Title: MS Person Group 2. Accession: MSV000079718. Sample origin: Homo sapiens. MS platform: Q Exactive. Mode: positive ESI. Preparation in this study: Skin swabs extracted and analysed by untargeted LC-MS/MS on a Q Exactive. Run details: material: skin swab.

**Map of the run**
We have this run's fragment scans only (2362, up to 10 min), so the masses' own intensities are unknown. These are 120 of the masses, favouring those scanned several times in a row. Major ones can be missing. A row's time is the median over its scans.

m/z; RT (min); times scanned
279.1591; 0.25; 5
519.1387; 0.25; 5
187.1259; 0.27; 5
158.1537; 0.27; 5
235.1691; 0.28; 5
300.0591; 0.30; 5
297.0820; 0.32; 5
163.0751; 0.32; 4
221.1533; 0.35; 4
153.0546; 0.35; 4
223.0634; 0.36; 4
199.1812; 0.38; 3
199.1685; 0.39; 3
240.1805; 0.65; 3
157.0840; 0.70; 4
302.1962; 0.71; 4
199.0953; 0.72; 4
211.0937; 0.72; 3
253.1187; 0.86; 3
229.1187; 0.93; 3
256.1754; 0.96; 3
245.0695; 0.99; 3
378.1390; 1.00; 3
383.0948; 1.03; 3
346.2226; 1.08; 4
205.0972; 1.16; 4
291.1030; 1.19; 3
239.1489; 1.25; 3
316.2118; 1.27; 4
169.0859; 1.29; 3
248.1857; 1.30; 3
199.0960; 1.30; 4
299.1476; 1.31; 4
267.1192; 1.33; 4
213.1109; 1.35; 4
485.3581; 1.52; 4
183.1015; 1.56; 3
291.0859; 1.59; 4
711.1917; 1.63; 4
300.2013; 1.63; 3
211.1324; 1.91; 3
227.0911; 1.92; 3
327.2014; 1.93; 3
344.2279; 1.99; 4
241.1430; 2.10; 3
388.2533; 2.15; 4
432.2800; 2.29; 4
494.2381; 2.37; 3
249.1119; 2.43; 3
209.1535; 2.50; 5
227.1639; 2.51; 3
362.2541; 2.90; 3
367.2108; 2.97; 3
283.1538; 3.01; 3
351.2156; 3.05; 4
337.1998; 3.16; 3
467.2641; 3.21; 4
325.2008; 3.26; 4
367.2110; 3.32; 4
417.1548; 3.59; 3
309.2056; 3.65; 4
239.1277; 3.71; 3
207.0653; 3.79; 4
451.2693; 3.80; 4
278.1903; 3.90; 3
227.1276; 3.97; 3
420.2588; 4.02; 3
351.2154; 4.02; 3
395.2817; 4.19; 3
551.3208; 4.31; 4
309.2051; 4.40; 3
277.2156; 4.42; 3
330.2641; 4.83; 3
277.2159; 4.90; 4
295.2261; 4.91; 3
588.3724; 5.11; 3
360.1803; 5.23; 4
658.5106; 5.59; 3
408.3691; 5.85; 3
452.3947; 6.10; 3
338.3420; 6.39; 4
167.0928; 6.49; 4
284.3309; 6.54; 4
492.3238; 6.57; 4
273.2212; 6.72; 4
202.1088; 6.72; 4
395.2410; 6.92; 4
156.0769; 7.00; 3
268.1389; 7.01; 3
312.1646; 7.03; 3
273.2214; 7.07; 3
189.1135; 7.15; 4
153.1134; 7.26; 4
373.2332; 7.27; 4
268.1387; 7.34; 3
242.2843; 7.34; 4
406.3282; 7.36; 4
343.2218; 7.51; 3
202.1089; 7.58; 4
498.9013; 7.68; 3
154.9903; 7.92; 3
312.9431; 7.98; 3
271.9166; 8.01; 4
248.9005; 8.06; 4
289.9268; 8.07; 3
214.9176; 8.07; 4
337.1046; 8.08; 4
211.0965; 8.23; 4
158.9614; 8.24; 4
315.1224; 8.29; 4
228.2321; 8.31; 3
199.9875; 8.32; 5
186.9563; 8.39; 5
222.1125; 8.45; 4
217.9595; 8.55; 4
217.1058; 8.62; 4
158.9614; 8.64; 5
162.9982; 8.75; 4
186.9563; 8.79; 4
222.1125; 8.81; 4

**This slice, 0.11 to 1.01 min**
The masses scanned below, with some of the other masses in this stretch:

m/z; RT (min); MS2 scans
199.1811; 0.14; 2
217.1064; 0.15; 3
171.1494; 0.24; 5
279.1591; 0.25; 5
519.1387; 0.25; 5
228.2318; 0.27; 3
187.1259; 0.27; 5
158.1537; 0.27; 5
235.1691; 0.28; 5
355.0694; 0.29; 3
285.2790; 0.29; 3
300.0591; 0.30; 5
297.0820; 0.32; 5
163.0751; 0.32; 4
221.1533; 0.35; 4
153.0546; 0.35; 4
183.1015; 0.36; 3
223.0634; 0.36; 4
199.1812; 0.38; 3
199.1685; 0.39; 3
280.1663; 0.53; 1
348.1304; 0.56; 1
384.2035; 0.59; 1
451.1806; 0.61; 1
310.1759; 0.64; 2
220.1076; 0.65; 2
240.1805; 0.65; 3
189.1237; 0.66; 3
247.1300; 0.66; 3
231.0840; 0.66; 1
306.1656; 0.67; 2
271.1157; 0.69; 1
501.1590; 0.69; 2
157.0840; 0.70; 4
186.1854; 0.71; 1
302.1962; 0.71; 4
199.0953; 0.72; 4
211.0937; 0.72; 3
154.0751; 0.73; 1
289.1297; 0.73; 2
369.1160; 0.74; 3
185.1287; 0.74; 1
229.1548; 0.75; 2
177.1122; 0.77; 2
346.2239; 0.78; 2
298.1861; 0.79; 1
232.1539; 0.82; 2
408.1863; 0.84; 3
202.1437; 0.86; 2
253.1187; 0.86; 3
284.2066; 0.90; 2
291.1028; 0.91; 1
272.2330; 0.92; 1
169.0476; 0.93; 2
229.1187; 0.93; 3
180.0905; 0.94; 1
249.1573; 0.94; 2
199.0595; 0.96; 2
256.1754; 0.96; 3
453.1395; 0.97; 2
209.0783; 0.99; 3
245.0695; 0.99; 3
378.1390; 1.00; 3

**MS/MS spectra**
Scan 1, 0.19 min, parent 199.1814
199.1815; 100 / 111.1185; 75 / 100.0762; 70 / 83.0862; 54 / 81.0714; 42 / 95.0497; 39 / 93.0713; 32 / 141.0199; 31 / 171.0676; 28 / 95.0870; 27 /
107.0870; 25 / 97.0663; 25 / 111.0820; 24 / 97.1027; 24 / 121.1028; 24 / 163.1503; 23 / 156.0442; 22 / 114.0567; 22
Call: Fragments with one fitting formula: 100.0762 C5H10NO+.

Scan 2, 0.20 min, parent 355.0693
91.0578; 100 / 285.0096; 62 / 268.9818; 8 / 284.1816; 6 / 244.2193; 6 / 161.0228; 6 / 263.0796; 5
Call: Reads as siloxane background ion. Confidence 0.95.

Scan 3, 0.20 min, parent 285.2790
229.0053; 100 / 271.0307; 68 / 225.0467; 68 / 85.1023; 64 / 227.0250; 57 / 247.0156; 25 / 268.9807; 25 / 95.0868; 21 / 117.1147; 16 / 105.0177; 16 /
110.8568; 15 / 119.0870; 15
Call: Ion formula C18H37O2+; adduct and structure open. A better scan would help confirm this. Much of the strong signal is not assigned to this ion.

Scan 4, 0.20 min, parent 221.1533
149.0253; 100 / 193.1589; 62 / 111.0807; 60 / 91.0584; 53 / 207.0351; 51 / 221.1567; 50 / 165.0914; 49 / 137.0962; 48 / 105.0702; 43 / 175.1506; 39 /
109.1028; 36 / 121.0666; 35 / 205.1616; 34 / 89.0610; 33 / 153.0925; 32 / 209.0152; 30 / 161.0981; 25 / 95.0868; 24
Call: Possibly a dimer of the ion at 111.0807. Precursor loses CO to 193.1589, C4H8 to 165.0914. Fragments with one fitting formula: 165.0914 C10H13O2+, 137.0962 C9H13O+, 111.0807 C7H11O+, 105.0702 C8H9+.

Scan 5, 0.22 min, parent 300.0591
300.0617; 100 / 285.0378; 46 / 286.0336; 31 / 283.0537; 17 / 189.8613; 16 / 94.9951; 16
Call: Reads as siloxane background ion. A better scan would help confirm this. Confidence 0.93.

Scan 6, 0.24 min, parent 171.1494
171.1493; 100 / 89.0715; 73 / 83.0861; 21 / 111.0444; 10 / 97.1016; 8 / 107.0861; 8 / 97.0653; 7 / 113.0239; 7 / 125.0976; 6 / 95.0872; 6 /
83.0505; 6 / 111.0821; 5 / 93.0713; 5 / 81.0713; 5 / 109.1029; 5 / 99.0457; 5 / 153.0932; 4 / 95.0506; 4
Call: Likely formula C9H18N2O ([M+H]+, ion C9H19N2O+). Confidence 0.89.
Chance of each structure for C9H18N2O [M+H]+:
0.25 3-Cyclohexyl-1,1-dimethylurea, CN(C)C(=O)NC1CCCCC1
0.05 1-Cyclohexyl-3-ethylurea, CCNC(=O)NC1CCCCC1
0.70 not listed
Peak assignments:
m/z 83.0861 C6H11+ (loss of C3H8N2O)
m/z 89.0715 C3H9N2O+ (loss of C6H10)
m/z 97.0653 C6H9O+ (loss of C3H10N2)
m/z 97.1016 C7H13+ (loss of C2H6N2O)
m/z 107.0861 C8H11+
m/z 171.1493 C9H19N2O+ precursor

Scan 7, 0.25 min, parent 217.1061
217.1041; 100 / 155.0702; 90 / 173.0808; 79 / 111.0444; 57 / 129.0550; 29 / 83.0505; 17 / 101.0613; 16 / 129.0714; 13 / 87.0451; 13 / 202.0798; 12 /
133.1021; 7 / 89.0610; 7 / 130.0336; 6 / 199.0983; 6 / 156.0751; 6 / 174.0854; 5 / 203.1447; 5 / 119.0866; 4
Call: Fragments with one fitting formula: 155.0702 C8H11O3+, 129.0550 C6H9O3+, 111.0444 C6H7O2+.

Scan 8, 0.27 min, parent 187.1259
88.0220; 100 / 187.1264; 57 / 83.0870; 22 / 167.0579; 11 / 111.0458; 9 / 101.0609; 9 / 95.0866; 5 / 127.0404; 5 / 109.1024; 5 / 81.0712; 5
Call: [M+H]+ of C9H18N2S, probably 3-cyclohexyl-1,1-dimethylthiourea, CN(C)C(=S)NC1CCCCC1. A better scan would help confirm this. Confidence 0.70.
Chance of each structure for C9H18N2S [M+H]+:
0.70 3-cyclohexyl-1,1-dimethylthiourea, CN(C)C(=S)NC1CCCCC1
0.30 not listed
Peak assignments:
m/z 88.0220 C3H6NS+ (loss of C6H13N)
m/z 95.0866 C7H11+ (loss of C2H8N2S)
m/z 187.1264 C9H19N2S+ precursor

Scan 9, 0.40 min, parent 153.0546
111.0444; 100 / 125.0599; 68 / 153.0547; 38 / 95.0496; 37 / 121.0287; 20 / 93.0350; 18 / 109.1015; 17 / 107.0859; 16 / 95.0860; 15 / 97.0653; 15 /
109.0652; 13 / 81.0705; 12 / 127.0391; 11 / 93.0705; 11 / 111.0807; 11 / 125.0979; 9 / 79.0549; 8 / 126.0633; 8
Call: Likely formula C8H8O3 ([M+H]+, ion C8H9O3+). Confidence 0.75.
Peak assignments:
m/z 79.0549 C6H7+ (loss of C2H2O3)
m/z 81.0705 C6H9+ (loss of C2O3)
m/z 95.0496 C6H7O+ (loss of C2H2O2)
m/z 97.0653 C6H9O+ (loss of C2O2)
m/z 109.0652 C7H9O+ (loss of CO2)
m/z 111.0444 C6H7O2+ (loss of C2H2O)
m/z 121.0287 C7H5O2+ (loss of CH4O)
m/z 125.0599 C7H9O2+ (loss of CO)
m/z 127.0391 C6H7O3+ (loss of C2H2)
m/z 153.0547 C8H9O3+ precursor

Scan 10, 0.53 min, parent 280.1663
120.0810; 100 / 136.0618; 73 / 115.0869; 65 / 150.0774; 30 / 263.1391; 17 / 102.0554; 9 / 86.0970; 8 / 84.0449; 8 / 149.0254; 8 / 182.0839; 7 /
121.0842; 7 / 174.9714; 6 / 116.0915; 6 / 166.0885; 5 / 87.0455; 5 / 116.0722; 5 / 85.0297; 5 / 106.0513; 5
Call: Best ion formula, uncertain: C14H22N3O3+. A better scan would help confirm this. Confidence 0.67.
Peak assignments:
m/z 84.0449 C4H6NO+
m/z 86.0970 C5H12N+
m/z 102.0554 C4H8NO2+
m/z 115.0869 C5H11N2O+
m/z 120.0810 C8H10N+
m/z 263.1391 C14H19N2O3+ (loss of NH3)

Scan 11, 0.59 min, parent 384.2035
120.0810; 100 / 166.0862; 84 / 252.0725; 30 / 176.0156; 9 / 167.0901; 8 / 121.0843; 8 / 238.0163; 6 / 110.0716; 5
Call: Fragments with one fitting formula: 120.0810 C8H10N+, 110.0716 C5H8N3+. Commonly read as 120.0810 (phenylalanine immonium), though other structures fit.

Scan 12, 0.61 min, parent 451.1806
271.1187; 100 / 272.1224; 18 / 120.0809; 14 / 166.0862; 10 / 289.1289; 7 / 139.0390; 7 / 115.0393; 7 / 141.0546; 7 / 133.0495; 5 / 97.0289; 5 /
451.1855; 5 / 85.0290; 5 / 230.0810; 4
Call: Precursor loses C6H12O6 to 271.1187. Fragments with one fitting formula: 141.0546 C7H9O3+, 139.0390 C7H7O3+, 133.0495 C5H9O4+, 120.0809 C8H10N+, 115.0393 C5H7O3+, 97.0289 C5H5O2+, 85.0290 C4H5O2+.

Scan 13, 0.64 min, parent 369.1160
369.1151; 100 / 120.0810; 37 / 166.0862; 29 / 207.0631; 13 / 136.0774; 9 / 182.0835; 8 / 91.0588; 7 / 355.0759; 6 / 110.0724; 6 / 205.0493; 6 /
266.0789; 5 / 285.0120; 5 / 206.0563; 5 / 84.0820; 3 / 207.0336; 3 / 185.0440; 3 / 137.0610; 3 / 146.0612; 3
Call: Precursor loses C6H10O5 to 207.0631. Fragments with one fitting formula: 120.0810 C8H10N+. Commonly read as 120.0810 (phenylalanine immonium), though other structures fit.

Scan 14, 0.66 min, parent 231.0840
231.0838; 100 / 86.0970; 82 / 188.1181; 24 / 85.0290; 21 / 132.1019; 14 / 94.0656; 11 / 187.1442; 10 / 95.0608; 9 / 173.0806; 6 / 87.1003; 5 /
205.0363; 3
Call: Fragments with one fitting formula: 95.0608 C5H7N2+, 94.0656 C6H8N+.

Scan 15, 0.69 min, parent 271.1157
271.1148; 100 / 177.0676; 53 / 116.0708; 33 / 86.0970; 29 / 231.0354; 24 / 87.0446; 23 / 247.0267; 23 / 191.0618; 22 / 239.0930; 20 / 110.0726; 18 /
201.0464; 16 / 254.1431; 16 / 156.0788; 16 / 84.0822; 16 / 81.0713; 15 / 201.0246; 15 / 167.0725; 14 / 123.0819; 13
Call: Fragments with one fitting formula: 116.0708 C5H10NO2+, 87.0446 C4H7O2+, 86.0970 C5H12N+. Commonly read as 86.0970 (leucine or isoleucine immonium), though other structures fit.

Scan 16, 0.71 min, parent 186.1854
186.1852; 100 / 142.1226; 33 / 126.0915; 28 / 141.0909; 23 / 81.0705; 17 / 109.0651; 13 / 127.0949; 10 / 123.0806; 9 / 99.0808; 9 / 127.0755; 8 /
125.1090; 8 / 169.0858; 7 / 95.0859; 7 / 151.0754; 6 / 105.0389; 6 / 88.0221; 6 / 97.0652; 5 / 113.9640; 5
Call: Best ion formula, uncertain: C11H24NO+. This spectrum alone may not be enough to confirm it.

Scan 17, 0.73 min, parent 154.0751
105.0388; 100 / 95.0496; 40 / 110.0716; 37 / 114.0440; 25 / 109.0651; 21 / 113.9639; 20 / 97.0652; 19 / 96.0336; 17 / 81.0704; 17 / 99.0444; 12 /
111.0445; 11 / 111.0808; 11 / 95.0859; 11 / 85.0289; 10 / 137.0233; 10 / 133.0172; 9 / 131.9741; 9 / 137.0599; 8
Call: Fragments with one fitting formula: 111.0445 C6H7O2+, 109.0651 C7H9O+, 99.0444 C5H7O2+, 97.0652 C6H9O+, 95.0496 C6H7O+, 85.0289 C4H5O2+, 81.0704 C6H9+.

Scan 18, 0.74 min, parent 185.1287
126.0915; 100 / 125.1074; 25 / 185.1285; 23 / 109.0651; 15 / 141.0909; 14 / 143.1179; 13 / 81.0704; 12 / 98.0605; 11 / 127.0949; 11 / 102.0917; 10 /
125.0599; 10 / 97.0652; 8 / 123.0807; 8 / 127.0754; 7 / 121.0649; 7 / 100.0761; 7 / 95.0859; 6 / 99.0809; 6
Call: Likely formula C9H16N2O2 ([M+H]+, ion C9H17N2O2+). Confidence 0.88.
Chance of each structure for C9H16N2O2 [M+H]+:
0.27 N-[3-(2-oxopyrrolidin-1-yl)propyl]acetamide, CC(=O)NCCCN1CCCC1=O
0.04 N-(4-acetamidobutyl)prop-2-enamide, C=CC(=O)NCCCCNC(C)=O (in silico)
0.69 not listed
Peak assignments:
m/z 81.0704 C6H9+
m/z 95.0859 C7H11+ (loss of C2H6N2O2)
m/z 97.0652 C6H9O+ (loss of C3H8N2O)
m/z 98.0605 C5H8NO+ (loss of C4H9NO)
m/z 99.0809 C6H11O+ (loss of C3H6N2O)
m/z 100.0761 C5H10NO+ (loss of C4H7NO)
m/z 102.0917 C5H12NO+ (loss of C4H5NO)
m/z 109.0651 C7H9O+ (loss of C2H8N2O)
m/z 121.0649 C8H9O+
m/z 125.0599 C7H9O2+ (loss of C2H8N2)
m/z 126.0915 C7H12NO+ (loss of C2H5NO)
m/z 127.0754 C7H11O2+ (loss of C2H6N2)
m/z 141.0909 C8H13O2+ (loss of CH4N2)
m/z 143.1179 C7H15N2O+ (loss of C2H2O)
m/z 185.1285 C9H17N2O2+ precursor

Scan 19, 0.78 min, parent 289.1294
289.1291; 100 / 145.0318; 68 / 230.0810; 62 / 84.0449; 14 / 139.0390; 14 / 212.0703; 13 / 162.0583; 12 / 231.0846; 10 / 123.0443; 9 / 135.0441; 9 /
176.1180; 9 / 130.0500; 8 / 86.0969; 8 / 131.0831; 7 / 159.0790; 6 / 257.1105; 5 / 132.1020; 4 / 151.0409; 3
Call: Best ion formula, uncertain: C14H17N4O3+. Confidence 0.77.
Peak assignments:
m/z 84.0449 C4H6NO+
m/z 86.0969 C5H12N+
m/z 123.0443 C7H7O2+
m/z 130.0500 C5H8NO3+
m/z 135.0441 C8H7O2+
m/z 139.0390 C7H7O3+
m/z 176.1180 C10H14N3+
m/z 212.0703 C13H10NO2+ (loss of CH7N3O)
m/z 230.0810 C13H12NO3+ (loss of CH5N3)
m/z 289.1291 C14H17N4O3+ precursor

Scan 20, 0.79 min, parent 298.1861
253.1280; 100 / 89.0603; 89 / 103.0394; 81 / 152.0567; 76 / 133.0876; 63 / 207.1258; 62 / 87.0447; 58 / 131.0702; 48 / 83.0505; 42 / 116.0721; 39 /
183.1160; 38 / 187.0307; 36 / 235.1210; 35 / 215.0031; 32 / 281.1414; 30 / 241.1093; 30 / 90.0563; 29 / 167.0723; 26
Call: Tentative formulas, best first: C12H28NO7+ 0.22. Precursor loses C2H7N to 253.1280. Fragments with one fitting formula: 89.0603 C4H9O2+, 87.0447 C4H7O2+. Commonly read as 89.0603 (polyethylene glycol unit), though other structures fit.

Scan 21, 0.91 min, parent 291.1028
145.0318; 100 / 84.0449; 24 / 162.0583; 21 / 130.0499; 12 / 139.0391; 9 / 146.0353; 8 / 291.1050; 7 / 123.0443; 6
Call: Tentatively Glutamyl-S-allylcysteine, C=CCSCC(NC(=O)CCC(N)C(=O)O)C(=O)O or a related isomer (C11H18N2O5S, [M+H]+). Confidence 0.65.
Chance of each structure for C11H18N2O5S [M+H]+:
0.14 Glutamyl-S-allylcysteine, C=CCSCC(NC(=O)CCC(N)C(=O)O)C(=O)O
0.11 CC=CSCC(NC(=O)CCC(N)C(=O)O)C(=O)O
0.75 not listed
Peak assignments:
m/z 84.0449 C4H6NO+
m/z 123.0443 C7H7O2+
m/z 130.0499 C5H8NO3+
m/z 139.0391 C7H7O3+
m/z 145.0318 C6H9O2S+
m/z 162.0583 C6H12NO2S+

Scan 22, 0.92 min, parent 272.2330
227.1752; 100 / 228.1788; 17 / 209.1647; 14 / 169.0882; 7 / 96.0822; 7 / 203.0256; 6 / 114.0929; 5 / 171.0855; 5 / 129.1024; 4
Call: Tentative formulas, best first: C14H30N3O2+ 0.13. Precursor loses C2H7N to 227.1752.

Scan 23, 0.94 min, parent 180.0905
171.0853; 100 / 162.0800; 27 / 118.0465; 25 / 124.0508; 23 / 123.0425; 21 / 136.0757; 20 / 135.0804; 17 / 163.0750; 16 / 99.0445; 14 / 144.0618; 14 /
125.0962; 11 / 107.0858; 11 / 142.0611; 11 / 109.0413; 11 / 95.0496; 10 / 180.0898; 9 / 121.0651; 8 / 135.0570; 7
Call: Precursor loses H2O to 162.0800. Fragments with one fitting formula: 136.0757 C8H10NO+, 135.0804 C9H11O+, 121.0651 C8H9O+, 107.0858 C8H11+. Commonly read as 136.0757 (tyrosine immonium), though other structures fit.

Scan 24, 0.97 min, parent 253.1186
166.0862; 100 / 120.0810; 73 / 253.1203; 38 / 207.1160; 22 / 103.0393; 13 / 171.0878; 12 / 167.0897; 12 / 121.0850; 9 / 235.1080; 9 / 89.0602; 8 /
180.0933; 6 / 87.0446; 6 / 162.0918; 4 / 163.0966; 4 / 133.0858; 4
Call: [M+H]+ of C12H16N2O4; probably Ser-phe, NC(CO)C(=O)NC(Cc1ccccc1)C(=O)O or a near isomer. Confidence 0.88. Class: Carboxylic acids and derivatives.
Peak assignments:
m/z 87.0446 C4H7O2+
m/z 89.0602 C4H9O2+
m/z 103.0393 C4H7O3+
m/z 120.0810 C8H10N+
m/z 133.0858 C6H13O3+
m/z 162.0918 C10H12NO+ (loss of C2H5NO3)
m/z 166.0862 C9H12NO2+ (loss of C3H5NO2)
m/z 235.1080 C12H15N2O3+ (loss of H2O)
m/z 253.1203 C12H17N2O4+ precursor

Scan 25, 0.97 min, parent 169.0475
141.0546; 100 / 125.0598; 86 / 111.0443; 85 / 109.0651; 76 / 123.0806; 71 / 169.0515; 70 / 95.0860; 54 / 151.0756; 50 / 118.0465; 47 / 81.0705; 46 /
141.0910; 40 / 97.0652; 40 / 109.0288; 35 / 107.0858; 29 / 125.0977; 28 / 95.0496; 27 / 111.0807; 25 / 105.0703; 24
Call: Fragments with one fitting formula: 141.0546 C7H9O3+, 97.0652 C6H9O+.

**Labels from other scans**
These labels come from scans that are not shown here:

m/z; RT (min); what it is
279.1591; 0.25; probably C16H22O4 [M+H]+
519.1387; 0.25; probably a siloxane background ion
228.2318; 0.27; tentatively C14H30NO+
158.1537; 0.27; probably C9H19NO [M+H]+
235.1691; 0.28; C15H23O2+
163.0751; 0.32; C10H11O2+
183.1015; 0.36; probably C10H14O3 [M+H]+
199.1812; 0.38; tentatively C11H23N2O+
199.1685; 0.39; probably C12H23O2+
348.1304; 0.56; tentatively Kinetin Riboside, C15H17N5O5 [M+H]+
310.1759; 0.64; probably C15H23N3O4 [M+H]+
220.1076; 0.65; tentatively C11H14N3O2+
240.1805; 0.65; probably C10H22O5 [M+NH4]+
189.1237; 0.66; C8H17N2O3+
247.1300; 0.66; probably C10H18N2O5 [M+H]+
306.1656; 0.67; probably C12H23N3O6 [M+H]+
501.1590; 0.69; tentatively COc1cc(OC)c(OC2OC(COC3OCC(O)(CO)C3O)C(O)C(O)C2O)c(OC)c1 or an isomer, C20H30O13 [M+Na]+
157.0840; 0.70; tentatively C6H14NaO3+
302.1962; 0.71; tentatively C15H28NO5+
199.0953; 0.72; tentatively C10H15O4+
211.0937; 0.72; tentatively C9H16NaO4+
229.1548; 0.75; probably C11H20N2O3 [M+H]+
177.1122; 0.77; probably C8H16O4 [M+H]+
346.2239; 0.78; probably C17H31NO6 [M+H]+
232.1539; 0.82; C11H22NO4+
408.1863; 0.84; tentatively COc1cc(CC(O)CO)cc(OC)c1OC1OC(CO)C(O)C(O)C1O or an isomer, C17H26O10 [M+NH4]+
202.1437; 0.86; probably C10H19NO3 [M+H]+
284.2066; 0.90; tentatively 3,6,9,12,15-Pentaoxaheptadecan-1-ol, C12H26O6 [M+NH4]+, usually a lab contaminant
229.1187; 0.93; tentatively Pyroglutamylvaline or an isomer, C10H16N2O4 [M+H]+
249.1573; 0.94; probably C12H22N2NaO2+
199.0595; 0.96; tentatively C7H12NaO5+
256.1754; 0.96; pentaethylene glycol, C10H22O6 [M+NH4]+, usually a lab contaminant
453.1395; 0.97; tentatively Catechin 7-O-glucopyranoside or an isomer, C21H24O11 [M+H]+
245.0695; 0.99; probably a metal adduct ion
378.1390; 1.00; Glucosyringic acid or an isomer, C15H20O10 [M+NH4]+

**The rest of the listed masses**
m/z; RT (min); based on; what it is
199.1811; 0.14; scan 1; unassigned
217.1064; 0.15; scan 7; unassigned
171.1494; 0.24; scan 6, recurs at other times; probably C9H18N2O [M+H]+ (perhaps background, or a peak's tail)
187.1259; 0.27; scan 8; likely 3-cyclohexyl-1,1-dimethylthiourea, C9H18N2S [M+H]+
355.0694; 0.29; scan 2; probably a siloxane background ion
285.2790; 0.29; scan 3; probably C18H37O2+ (the spectrum may be mixed)
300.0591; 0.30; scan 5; probably a siloxane background ion
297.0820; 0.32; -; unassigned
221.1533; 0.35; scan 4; unassigned
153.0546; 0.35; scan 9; probably C8H8O3 [M+H]+
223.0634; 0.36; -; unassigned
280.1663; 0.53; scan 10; tentatively C14H22N3O3+
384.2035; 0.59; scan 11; unassigned
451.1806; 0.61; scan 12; unassigned
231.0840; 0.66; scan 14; unassigned
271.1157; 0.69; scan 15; unassigned
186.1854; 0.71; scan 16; tentatively C11H24NO+
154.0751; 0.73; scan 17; unassigned
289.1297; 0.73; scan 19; tentatively C14H17N4O3+
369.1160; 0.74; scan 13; unassigned
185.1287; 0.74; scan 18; probably C9H16N2O2 [M+H]+
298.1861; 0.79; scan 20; unassigned
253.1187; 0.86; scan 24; likely Ser-phe or an isomer, C12H16N2O4 [M+H]+
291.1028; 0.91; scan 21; tentatively Glutamyl-S-allylcysteine or an isomer, C11H18N2O5S [M+H]+
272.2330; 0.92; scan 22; unassigned
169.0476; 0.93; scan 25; unassigned
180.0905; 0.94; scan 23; unassigned
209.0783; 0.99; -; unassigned